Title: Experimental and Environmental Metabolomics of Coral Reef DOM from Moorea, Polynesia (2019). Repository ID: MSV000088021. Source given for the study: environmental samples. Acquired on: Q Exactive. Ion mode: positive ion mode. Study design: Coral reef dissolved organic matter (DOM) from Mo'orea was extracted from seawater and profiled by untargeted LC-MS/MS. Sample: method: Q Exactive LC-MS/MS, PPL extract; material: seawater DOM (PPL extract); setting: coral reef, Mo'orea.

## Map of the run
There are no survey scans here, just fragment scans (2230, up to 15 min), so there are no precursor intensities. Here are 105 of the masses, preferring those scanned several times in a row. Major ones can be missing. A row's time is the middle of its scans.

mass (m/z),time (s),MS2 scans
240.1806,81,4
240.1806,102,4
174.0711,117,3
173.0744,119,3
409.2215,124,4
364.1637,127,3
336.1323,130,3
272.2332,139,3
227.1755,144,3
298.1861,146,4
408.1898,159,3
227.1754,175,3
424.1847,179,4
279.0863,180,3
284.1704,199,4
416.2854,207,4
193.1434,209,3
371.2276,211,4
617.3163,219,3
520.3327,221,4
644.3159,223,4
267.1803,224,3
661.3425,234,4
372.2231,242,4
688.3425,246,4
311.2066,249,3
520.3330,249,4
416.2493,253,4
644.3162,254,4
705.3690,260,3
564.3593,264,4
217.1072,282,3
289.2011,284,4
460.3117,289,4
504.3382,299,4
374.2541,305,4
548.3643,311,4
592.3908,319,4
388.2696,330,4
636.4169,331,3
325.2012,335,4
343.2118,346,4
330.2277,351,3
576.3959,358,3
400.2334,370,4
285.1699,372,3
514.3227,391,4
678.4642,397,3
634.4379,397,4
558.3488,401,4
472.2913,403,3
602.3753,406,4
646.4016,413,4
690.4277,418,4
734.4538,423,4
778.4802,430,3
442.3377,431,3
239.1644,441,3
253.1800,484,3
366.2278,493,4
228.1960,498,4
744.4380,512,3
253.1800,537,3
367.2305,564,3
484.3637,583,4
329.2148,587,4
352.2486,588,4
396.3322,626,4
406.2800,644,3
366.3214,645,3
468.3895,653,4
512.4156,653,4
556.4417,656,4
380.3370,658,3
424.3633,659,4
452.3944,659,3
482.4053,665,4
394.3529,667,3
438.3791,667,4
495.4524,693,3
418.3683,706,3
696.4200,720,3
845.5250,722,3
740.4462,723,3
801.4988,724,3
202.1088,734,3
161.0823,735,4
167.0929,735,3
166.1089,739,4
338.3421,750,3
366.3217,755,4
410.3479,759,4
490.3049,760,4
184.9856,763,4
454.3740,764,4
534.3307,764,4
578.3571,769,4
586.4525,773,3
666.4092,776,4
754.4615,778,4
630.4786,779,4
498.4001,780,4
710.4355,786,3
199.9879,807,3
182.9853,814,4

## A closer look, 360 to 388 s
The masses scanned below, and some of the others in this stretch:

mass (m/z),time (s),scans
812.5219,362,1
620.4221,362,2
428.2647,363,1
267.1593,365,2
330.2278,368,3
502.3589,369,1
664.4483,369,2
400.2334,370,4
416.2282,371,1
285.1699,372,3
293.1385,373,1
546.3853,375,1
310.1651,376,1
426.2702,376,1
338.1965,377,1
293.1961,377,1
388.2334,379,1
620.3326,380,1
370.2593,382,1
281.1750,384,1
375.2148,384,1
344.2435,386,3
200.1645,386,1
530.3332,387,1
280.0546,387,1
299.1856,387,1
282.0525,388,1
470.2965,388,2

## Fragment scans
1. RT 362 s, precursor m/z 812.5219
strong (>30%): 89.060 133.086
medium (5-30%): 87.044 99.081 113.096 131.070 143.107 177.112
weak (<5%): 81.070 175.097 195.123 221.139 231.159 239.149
Ion C36H78NO18+, likely [M+NH4]+ of C36H74O18; structure open. Class: Organooxygen compounds.
Peak formulas, by exact mass:
- 81.070 C6H9+
- 87.044 C4H7O2+
- 89.060 C4H9O2+
- 99.081 C6H11O+
- 113.096 C7H13O+
- 131.070 C6H11O3+
- 143.107 C8H15O2+
- 177.112 C8H17O4+

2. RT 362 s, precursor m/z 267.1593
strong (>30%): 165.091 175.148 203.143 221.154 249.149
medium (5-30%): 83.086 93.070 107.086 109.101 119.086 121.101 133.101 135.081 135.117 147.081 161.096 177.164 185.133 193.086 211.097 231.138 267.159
Ion formula C15H23O4+; adduct and structure open. Class: Prenol lipids.
Peak formulas, by exact mass:
- 83.086 C6H11+ (C9H12O4 lost)
- 93.070 C7H9+ (C8H14O4 lost)
- 107.086 C8H11+ (C7H12O4 lost)
- 109.101 C8H13+ (C7H10O4 lost)
- 119.086 C9H11+ (C6H12O4 lost)
- 121.101 C9H13+ (C6H10O4 lost)
- 135.081 C9H11O+ (C6H12O3 lost)
- 135.117 C10H15+ (C5H8O4 lost)
- 147.081 C10H11O+ (C5H12O3 lost)
- 161.096 C11H13O+ (C4H10O3 lost)
- 165.091 C10H13O2+ (C5H10O2 lost)
- 175.148 C13H19+ (C2H4O4 lost)
- 177.164 C13H21+ (C2H2O4 lost)
- 185.133 C14H17+
- 193.086 C11H13O3+ (C4H10O lost)
- 203.143 C14H19O+ (CH2O2 + H2O lost)
- 211.097 C11H15O4+ (C4H8 lost)
- 221.154 C14H21O2+ (CH2O2 lost)
- 231.138 C15H19O2+ (2 H2O lost)
- 249.149 C15H21O3+ (H2O lost)
- 267.159 precursor

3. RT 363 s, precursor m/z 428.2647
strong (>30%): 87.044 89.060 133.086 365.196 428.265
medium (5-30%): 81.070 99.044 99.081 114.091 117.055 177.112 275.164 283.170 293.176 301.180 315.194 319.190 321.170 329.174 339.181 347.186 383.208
Ion C22H38NO7+, likely [M+NH4]+ of C22H34O7; structure open.
Peak formulas, by exact mass:
- 81.070 C6H9+
- 87.044 C4H7O2+
- 89.060 C4H9O2+
- 99.044 C5H7O2+
- 99.081 C6H11O+
- 117.055 C5H9O3+
- 177.112 C8H17O4+
- 283.170 C19H23O2+
- 293.176 C17H25O4+ (C5H13NO3 lost)
- 301.180 C19H25O3+
- 319.190 C19H27O4+
- 329.174 C20H25O4+
- 339.181 C18H27O6+ (C4H11NO lost)
- 347.186 C20H27O5+
- 365.196 C20H29O6+
- 383.208 C20H31O7+ (C2H7N lost)
- 428.265 precursor

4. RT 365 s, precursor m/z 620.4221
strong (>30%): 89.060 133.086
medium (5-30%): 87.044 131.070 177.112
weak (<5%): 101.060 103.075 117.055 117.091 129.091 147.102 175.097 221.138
Ion C28H62NO13+, likely [M+NH4]+ of C28H58O13; structure open.
Peak formulas, by exact mass:
- 87.044 C4H7O2+
- 89.060 C4H9O2+
- 131.070 C6H11O3+
- 177.112 C8H17O4+

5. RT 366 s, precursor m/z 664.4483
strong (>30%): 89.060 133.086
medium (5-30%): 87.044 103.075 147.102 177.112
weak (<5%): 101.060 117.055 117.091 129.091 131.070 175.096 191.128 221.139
Ion C30H66NO14+, likely [M+NH4]+ of C30H62O14; structure open. Class: Organooxygen compounds.
Peak formulas, by exact mass:
- 87.044 C4H7O2+
- 89.060 C4H9O2+
- 101.060 C5H9O2+
- 103.075 C5H11O2+
- 117.055 C5H9O3+
- 131.070 C6H11O3+
- 147.102 C7H15O3+
- 177.112 C8H17O4+

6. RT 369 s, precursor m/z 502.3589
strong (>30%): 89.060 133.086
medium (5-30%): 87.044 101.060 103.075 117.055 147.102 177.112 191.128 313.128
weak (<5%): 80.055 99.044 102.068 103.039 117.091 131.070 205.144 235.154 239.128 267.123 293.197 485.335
Ion C23H52NO10+, likely [M+NH4]+ of C23H48O10; structure open. Class: Organooxygen compounds.
Peak formulas, by exact mass:
- 87.044 C4H7O2+
- 89.060 C4H9O2+
- 101.060 C5H9O2+
- 103.075 C5H11O2+
- 117.055 C5H9O3+
- 131.070 C6H11O3+
- 147.102 C7H15O3+
- 177.112 C8H17O4+
- 191.128 C9H19O4+
- 239.128 C13H19O4+

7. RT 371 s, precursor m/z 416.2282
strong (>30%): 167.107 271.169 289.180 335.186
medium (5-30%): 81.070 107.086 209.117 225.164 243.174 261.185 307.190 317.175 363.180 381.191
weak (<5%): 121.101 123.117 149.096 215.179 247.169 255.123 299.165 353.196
Ion C20H34NO8+, likely [M+NH4]+ of C20H30O8; structure open.
Peak formulas, by exact mass:
- 81.070 C6H9+
- 107.086 C8H11+
- 149.096 C10H13O+
- 167.107 C10H15O2+
- 209.117 C12H17O3+
- 225.164 C17H21+
- 243.174 C17H23O+
- 247.169 C16H23O2+ (C4H11NO6 lost)
- 255.123 C13H19O5+ (C7H15NO3 lost)
- 261.185 C17H25O2+ (C3H9NO6 lost)
- 271.169 C18H23O2+
- 289.180 C18H25O3+
- 307.190 C18H27O4+ (C2H7NO4 lost)
- 317.175 C19H25O4+
- 335.186 C19H27O5+
- 353.196 C19H29O6+ (CH5NO2 lost)
- 363.180 C20H27O6+ (2 H2O + NH3 lost)
- 381.191 C20H29O7+ (H2O + NH3 lost)

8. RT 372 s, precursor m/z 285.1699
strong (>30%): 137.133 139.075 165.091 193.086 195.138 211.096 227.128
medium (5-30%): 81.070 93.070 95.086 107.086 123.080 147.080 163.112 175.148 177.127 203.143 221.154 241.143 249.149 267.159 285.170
Ion formula C15H25O5+; adduct and structure open.
Peak formulas, by exact mass:
- 81.070 C6H9+
- 93.070 C7H9+ (C8H16O5 lost)
- 95.086 C7H11+ (C8H14O5 lost)
- 107.086 C8H11+ (C7H14O5 lost)
- 123.080 C8H11O+ (C7H14O4 lost)
- 137.133 C10H17+ (C5H8O5 lost)
- 139.075 C8H11O2+ (C7H14O3 lost)
- 147.080 C10H11O+
- 163.112 C11H15O+ (C4H10O4 lost)
- 165.091 C10H13O2+ (C5H12O3 lost)
- 175.148 C13H19+ (C2H6O5 lost)
- 177.127 C12H17O+ (C3H8O4 lost)
- 195.138 C12H19O2+ (C3H6O3 lost)
- 203.143 C14H19O+
- 211.096 C11H15O4+ (C4H10O lost)
- 221.154 C14H21O2+ (CH2O2 + H2O lost)
- 227.128 C12H19O4+ (C3H6O lost)
- 241.143 C13H21O4+ (C2H4O lost)
- 249.149 C15H21O3+ (2 H2O lost)
- 267.159 C15H23O4+ (H2O lost)
- 285.170 precursor

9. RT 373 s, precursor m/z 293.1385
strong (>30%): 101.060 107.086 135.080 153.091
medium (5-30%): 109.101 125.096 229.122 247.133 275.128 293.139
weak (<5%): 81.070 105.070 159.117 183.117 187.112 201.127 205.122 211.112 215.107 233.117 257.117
Ion formula C16H21O5+; adduct and structure open.
Peak formulas, by exact mass:
- 101.060 C5H9O2+ (C11H12O3 lost)
- 107.086 C8H11+ (C8H10O5 lost)
- 109.101 C8H13+ (C8H8O5 lost)
- 125.096 C8H13O+ (C8H8O4 lost)
- 135.080 C9H11O+ (C7H10O4 lost)
- 153.091 C9H13O2+ (C7H8O3 lost)
- 229.122 C15H17O2+ (CH2O2 + H2O lost)
- 247.133 C15H19O3+ (CH2O2 lost)
- 257.117 C16H17O3+ (2 H2O lost)
- 275.128 C16H19O4+ (H2O lost)
- 293.139 precursor

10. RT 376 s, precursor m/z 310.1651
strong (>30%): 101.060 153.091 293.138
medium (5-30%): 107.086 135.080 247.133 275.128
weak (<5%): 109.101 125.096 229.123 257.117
Ion C16H24NO5+, likely [M+NH4]+ of C16H20O5; structure open.
Possible structures for C16H20O5 [M+NH4]+ (probability):
- 39% CC1C2(C)C(=O)OCC2(C)C23CC4OC4(C)C12CC(=O)O3
- 61% other
Peak formulas, by exact mass:
- 101.060 C5H9O2+
- 107.086 C8H11+
- 109.101 C8H13+
- 125.096 C8H13O+ (C8H11NO4 lost)
- 135.080 C9H11O+ (C7H13NO4 lost)
- 153.091 C9H13O2+ (C7H11NO3 lost)
- 229.123 C15H17O2+
- 247.133 C15H19O3+ (CH5NO2 lost)
- 275.128 C16H19O4+ (H2O + NH3 lost)
- 293.138 C16H21O5+ (NH3 lost)

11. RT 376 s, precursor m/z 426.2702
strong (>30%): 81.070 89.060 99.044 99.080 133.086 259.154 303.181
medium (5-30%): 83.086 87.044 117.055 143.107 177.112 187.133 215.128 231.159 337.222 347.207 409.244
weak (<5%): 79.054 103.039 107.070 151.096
Ion C19H40NO9+, likely [M+NH4]+ of C19H36O9; structure open.
Peak formulas, by exact mass:
- 81.070 C6H9+
- 83.086 C6H11+
- 87.044 C4H7O2+
- 89.060 C4H9O2+
- 99.044 C5H7O2+
- 99.080 C6H11O+
- 107.070 C4H11O3+
- 117.055 C5H9O3+
- 143.107 C8H15O2+
- 151.096 C6H15O4+
- 177.112 C8H17O4+
- 187.133 C10H19O3+
- 215.128 C11H19O4+
- 231.159 C12H23O4+ (C7H17NO5 lost)
- 337.222 C16H33O7+ (C3H7NO2 lost)
- 347.207 C17H31O7+
- 409.244 C19H37O9+ (NH3 lost)

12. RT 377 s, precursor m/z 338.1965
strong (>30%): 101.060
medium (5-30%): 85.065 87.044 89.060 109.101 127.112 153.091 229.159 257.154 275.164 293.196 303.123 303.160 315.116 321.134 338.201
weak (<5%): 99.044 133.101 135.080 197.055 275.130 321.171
Ion formula C18H28NO5+; adduct and structure open.
Peak formulas, by exact mass:
- 85.065 C5H9O+
- 87.044 C4H7O2+
- 99.044 C5H7O2+
- 101.060 C5H9O2+
- 109.101 C8H13+
- 127.112 C8H15O+
- 153.091 C9H13O2+ (C9H15NO3 lost)
- 229.159 C16H21O+ (C2H7NO4 lost)
- 257.154 C17H21O2+
- 275.164 C17H23O3+ (CH5NO2 lost)
- 303.160 C18H23O4+ (H2O + NH3 lost)
- 321.171 C18H25O5+ (NH3 lost)

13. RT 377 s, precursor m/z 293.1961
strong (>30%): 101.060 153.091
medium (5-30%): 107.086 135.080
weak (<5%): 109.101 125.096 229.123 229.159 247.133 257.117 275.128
Ion C14H29O6+, likely [M+H]+ of C14H28O6; structure open. A better scan would help confirm this.
Peak formulas, by exact mass:
- 101.060 C5H9O2+ (C9H20O4 lost)
- 107.086 C8H11+
- 109.101 C8H13+
- 125.096 C8H13O+
- 135.080 C9H11O+
- 153.091 C9H13O2+

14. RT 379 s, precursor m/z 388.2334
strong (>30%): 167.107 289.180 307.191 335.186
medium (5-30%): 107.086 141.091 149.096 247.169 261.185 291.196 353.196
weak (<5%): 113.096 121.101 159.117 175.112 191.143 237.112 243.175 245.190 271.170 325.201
Ion C19H34NO7+, likely [M+NH4]+ of C19H30O7; structure open.
Peak formulas, by exact mass:
- 107.086 C8H11+
- 113.096 C7H13O+
- 141.091 C8H13O2+
- 149.096 C10H13O+
- 167.107 C10H15O2+
- 245.190 C17H25O+
- 247.169 C16H23O2+
- 261.185 C17H25O2+
- 289.180 C18H25O3+
- 291.196 C18H27O3+
- 307.191 C18H27O4+
- 335.186 C19H27O5+ (2 H2O + NH3 lost)
- 353.196 C19H29O6+ (H2O + NH3 lost)

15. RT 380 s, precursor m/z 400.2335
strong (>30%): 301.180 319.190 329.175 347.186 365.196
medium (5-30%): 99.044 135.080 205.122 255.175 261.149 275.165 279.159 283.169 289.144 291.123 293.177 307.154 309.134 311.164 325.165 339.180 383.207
Ion C20H34NO7+, likely [M+NH4]+ of C20H30O7; structure open.
Peak formulas, by exact mass:
- 99.044 C5H7O2+
- 135.080 C9H11O+
- 205.122 C13H17O2+ (C7H17NO5 lost)
- 255.175 C18H23O+
- 275.165 C17H23O3+
- 279.159 C16H23O4+ (C4H11NO3 lost)
- 283.169 C19H23O2+
- 289.144 C17H21O4+
- 301.180 C19H25O3+
- 307.154 C17H23O5+
- 311.164 C20H23O3+
- 319.190 C19H27O4+
- 325.165 C17H25O6+ (C3H9NO lost)
- 329.175 C20H25O4+
- 339.180 C18H27O6+ (C2H7NO lost)
- 347.186 C20H27O5+ (2 H2O + NH3 lost)
- 365.196 C20H29O6+ (H2O + NH3 lost)
- 383.207 C20H31O7+ (NH3 lost)

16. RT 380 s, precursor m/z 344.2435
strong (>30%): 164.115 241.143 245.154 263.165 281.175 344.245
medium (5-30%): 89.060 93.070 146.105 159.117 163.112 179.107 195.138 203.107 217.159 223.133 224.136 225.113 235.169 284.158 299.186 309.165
Ion C18H34NO5+, likely [M+NH4]+ of C18H30O5; structure open.
Peak formulas, by exact mass:
- 93.070 C7H9+
- 159.117 C12H15+
- 163.112 C11H15O+
- 179.107 C11H15O2+
- 195.138 C12H19O2+ (C6H15NO3 lost)
- 217.159 C15H21O+
- 235.169 C15H23O2+
- 241.143 C13H21O4+ (C5H13NO lost)
- 245.154 C16H21O2+
- 263.165 C16H23O3+
- 281.175 C16H25O4+
- 299.186 C16H27O5+ (C2H7N lost)
- 344.245 precursor

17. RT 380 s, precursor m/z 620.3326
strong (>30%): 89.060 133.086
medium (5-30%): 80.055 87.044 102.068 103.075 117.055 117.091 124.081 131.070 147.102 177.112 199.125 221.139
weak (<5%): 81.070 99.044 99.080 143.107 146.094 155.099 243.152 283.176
Fragments with one fitting formula: 147.102 C7H15O3+, 131.070 C6H11O3+, 117.091 C6H13O2+, 117.055 C5H9O3+, 103.075 C5H11O2+, 89.060 C4H9O2+, 87.044 C4H7O2+. Often a marker: 89.060 (polyethylene glycol unit); isomers are possible.

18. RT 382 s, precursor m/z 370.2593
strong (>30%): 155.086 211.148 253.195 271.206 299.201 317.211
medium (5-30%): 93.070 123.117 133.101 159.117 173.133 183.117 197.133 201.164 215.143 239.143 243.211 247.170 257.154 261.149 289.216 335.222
Ion C20H36NO5+, likely [M+NH4]+ of C20H32O5; structure open.
Peak formulas, by exact mass:
- 93.070 C7H9+
- 123.117 C9H15+
- 155.086 C12H11+
- 159.117 C12H15+
- 173.133 C13H17+
- 183.117 C14H15+
- 197.133 C15H17+
- 201.164 C15H21+
- 239.143 C17H19O+
- 243.211 C18H27+
- 253.195 C19H25+
- 257.154 C17H21O2+
- 271.206 C19H27O+
- 289.216 C19H29O2+
- 299.201 C20H27O2+
- 317.211 C20H29O3+ (2 H2O + NH3 lost)
- 335.222 C20H31O4+ (H2O + NH3 lost)

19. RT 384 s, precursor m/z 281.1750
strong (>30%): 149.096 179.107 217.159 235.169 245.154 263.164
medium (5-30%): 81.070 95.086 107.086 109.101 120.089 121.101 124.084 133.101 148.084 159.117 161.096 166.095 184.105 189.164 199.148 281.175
Ion formula C16H25O4+; adduct and structure open.
Peak formulas, by exact mass:
- 81.070 C6H9+
- 95.086 C7H11+ (C9H14O4 lost)
- 107.086 C8H11+ (C8H14O4 lost)
- 109.101 C8H13+ (C8H12O4 lost)
- 121.101 C9H13+ (C7H12O4 lost)
- 149.096 C10H13O+ (C6H12O3 lost)
- 159.117 C12H15+ (C4H10O4 lost)
- 161.096 C11H13O+ (C5H12O3 lost)
- 179.107 C11H15O2+ (C5H10O2 lost)
- 189.164 C14H21+ (C2H4O4 lost)
- 199.148 C15H19+
- 217.159 C15H21O+ (CH2O2 + H2O lost)
- 235.169 C15H23O2+ (CH2O2 lost)
- 245.154 C16H21O2+ (2 H2O lost)
- 263.164 C16H23O3+ (H2O lost)
- 281.175 precursor

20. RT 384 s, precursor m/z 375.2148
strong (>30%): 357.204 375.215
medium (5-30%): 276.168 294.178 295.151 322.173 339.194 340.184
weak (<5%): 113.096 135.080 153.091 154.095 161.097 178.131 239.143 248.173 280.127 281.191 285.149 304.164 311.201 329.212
Appears at about the same time as scan 18, and the two masses fit one molecule, C20H32O5, as [M+NH4]+ there and [M+Na]+ here. That would make the ion C20H32NaO5+.
Peak formulas, by exact mass:
- 153.091 C9H13O2+
- 239.143 C17H19O+
- 281.191 C20H25O+
- 295.151 C14H24NaO5+ (C6H8 lost)
- 357.204 C20H30NaO4+ (H2O lost)
- 375.215 precursor

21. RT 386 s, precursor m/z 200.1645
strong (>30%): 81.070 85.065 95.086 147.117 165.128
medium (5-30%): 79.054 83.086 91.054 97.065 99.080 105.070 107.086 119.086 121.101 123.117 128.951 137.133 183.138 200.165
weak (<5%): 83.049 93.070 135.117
Ion formula C11H22NO2+; adduct and structure open.
Peak formulas, by exact mass:
- 79.054 C6H7+
- 81.070 C6H9+ (C5H13NO2 lost)
- 83.086 C6H11+ (C5H11NO2 lost)
- 85.065 C5H9O+ (C6H13NO lost)
- 91.054 C7H7+
- 93.070 C7H9+
- 95.086 C7H11+ (C4H11NO2 lost)
- 97.065 C6H9O+ (C5H13NO lost)
- 99.080 C6H11O+ (C5H11NO lost)
- 105.070 C8H9+
- 107.086 C8H11+
- 119.086 C9H11+
- 121.101 C9H13+
- 123.117 C9H15+ (C2H7NO2 lost)
- 137.133 C10H17+ (CH5NO2 lost)
- 147.117 C11H15+ (2 H2O + NH3 lost)
- 165.128 C11H17O+ (H2O + NH3 lost)
- 183.138 C11H19O2+ (NH3 lost)
- 200.165 precursor

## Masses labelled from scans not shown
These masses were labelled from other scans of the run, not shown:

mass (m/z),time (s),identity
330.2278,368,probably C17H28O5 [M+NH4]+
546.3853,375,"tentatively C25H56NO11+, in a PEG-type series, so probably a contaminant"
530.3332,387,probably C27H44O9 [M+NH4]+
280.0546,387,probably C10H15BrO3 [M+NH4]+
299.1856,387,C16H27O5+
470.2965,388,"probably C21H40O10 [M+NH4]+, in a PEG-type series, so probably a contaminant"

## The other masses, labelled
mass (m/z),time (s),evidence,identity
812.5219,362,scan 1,"probably C36H74O18 [M+NH4]+, in a PEG-type series, so probably a contaminant"
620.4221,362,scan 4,"probably C28H58O13 [M+NH4]+, in a PEG-type series, so probably a contaminant"
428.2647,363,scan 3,probably C22H34O7 [M+NH4]+
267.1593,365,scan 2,C15H23O4+
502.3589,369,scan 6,"probably C23H48O10 [M+NH4]+, in a PEG-type series, so probably a contaminant"
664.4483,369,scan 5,"probably C30H62O14 [M+NH4]+, in a PEG-type series, so probably a contaminant"
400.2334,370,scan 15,probably C20H30O7 [M+NH4]+
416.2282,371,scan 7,probably C20H30O8 [M+NH4]+
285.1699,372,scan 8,C15H25O5+
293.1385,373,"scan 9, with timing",probably [M+H]+ of the molecule that gives 310.1651 (C16H20O5)
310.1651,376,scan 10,probably C16H20O5 [M+NH4]+
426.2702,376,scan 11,"probably C19H36O9 [M+NH4]+, in a PEG-type series, so probably a contaminant"
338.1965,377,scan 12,C18H28NO5+
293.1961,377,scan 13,probably C14H28O6 [M+H]+
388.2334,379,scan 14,probably C19H30O7 [M+NH4]+
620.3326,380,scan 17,no label
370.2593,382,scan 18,probably C20H32O5 [M+NH4]+
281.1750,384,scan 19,C16H25O4+
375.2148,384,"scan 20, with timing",probably [M+Na]+ of the molecule that gives 370.2593 (C20H32O5)
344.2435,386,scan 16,probably C18H30O5 [M+NH4]+
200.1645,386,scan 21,C11H22NO2+
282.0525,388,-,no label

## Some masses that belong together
- At 376 s, 2 masses probably come from one molecule, C16H20O5: 310.1651 [M+NH4]+ and 293.1385 [M+H]+.
- At 382 s, 2 masses probably come from one molecule, C20H32O5: 370.2593 [M+NH4]+ and 375.2148 [M+Na]+.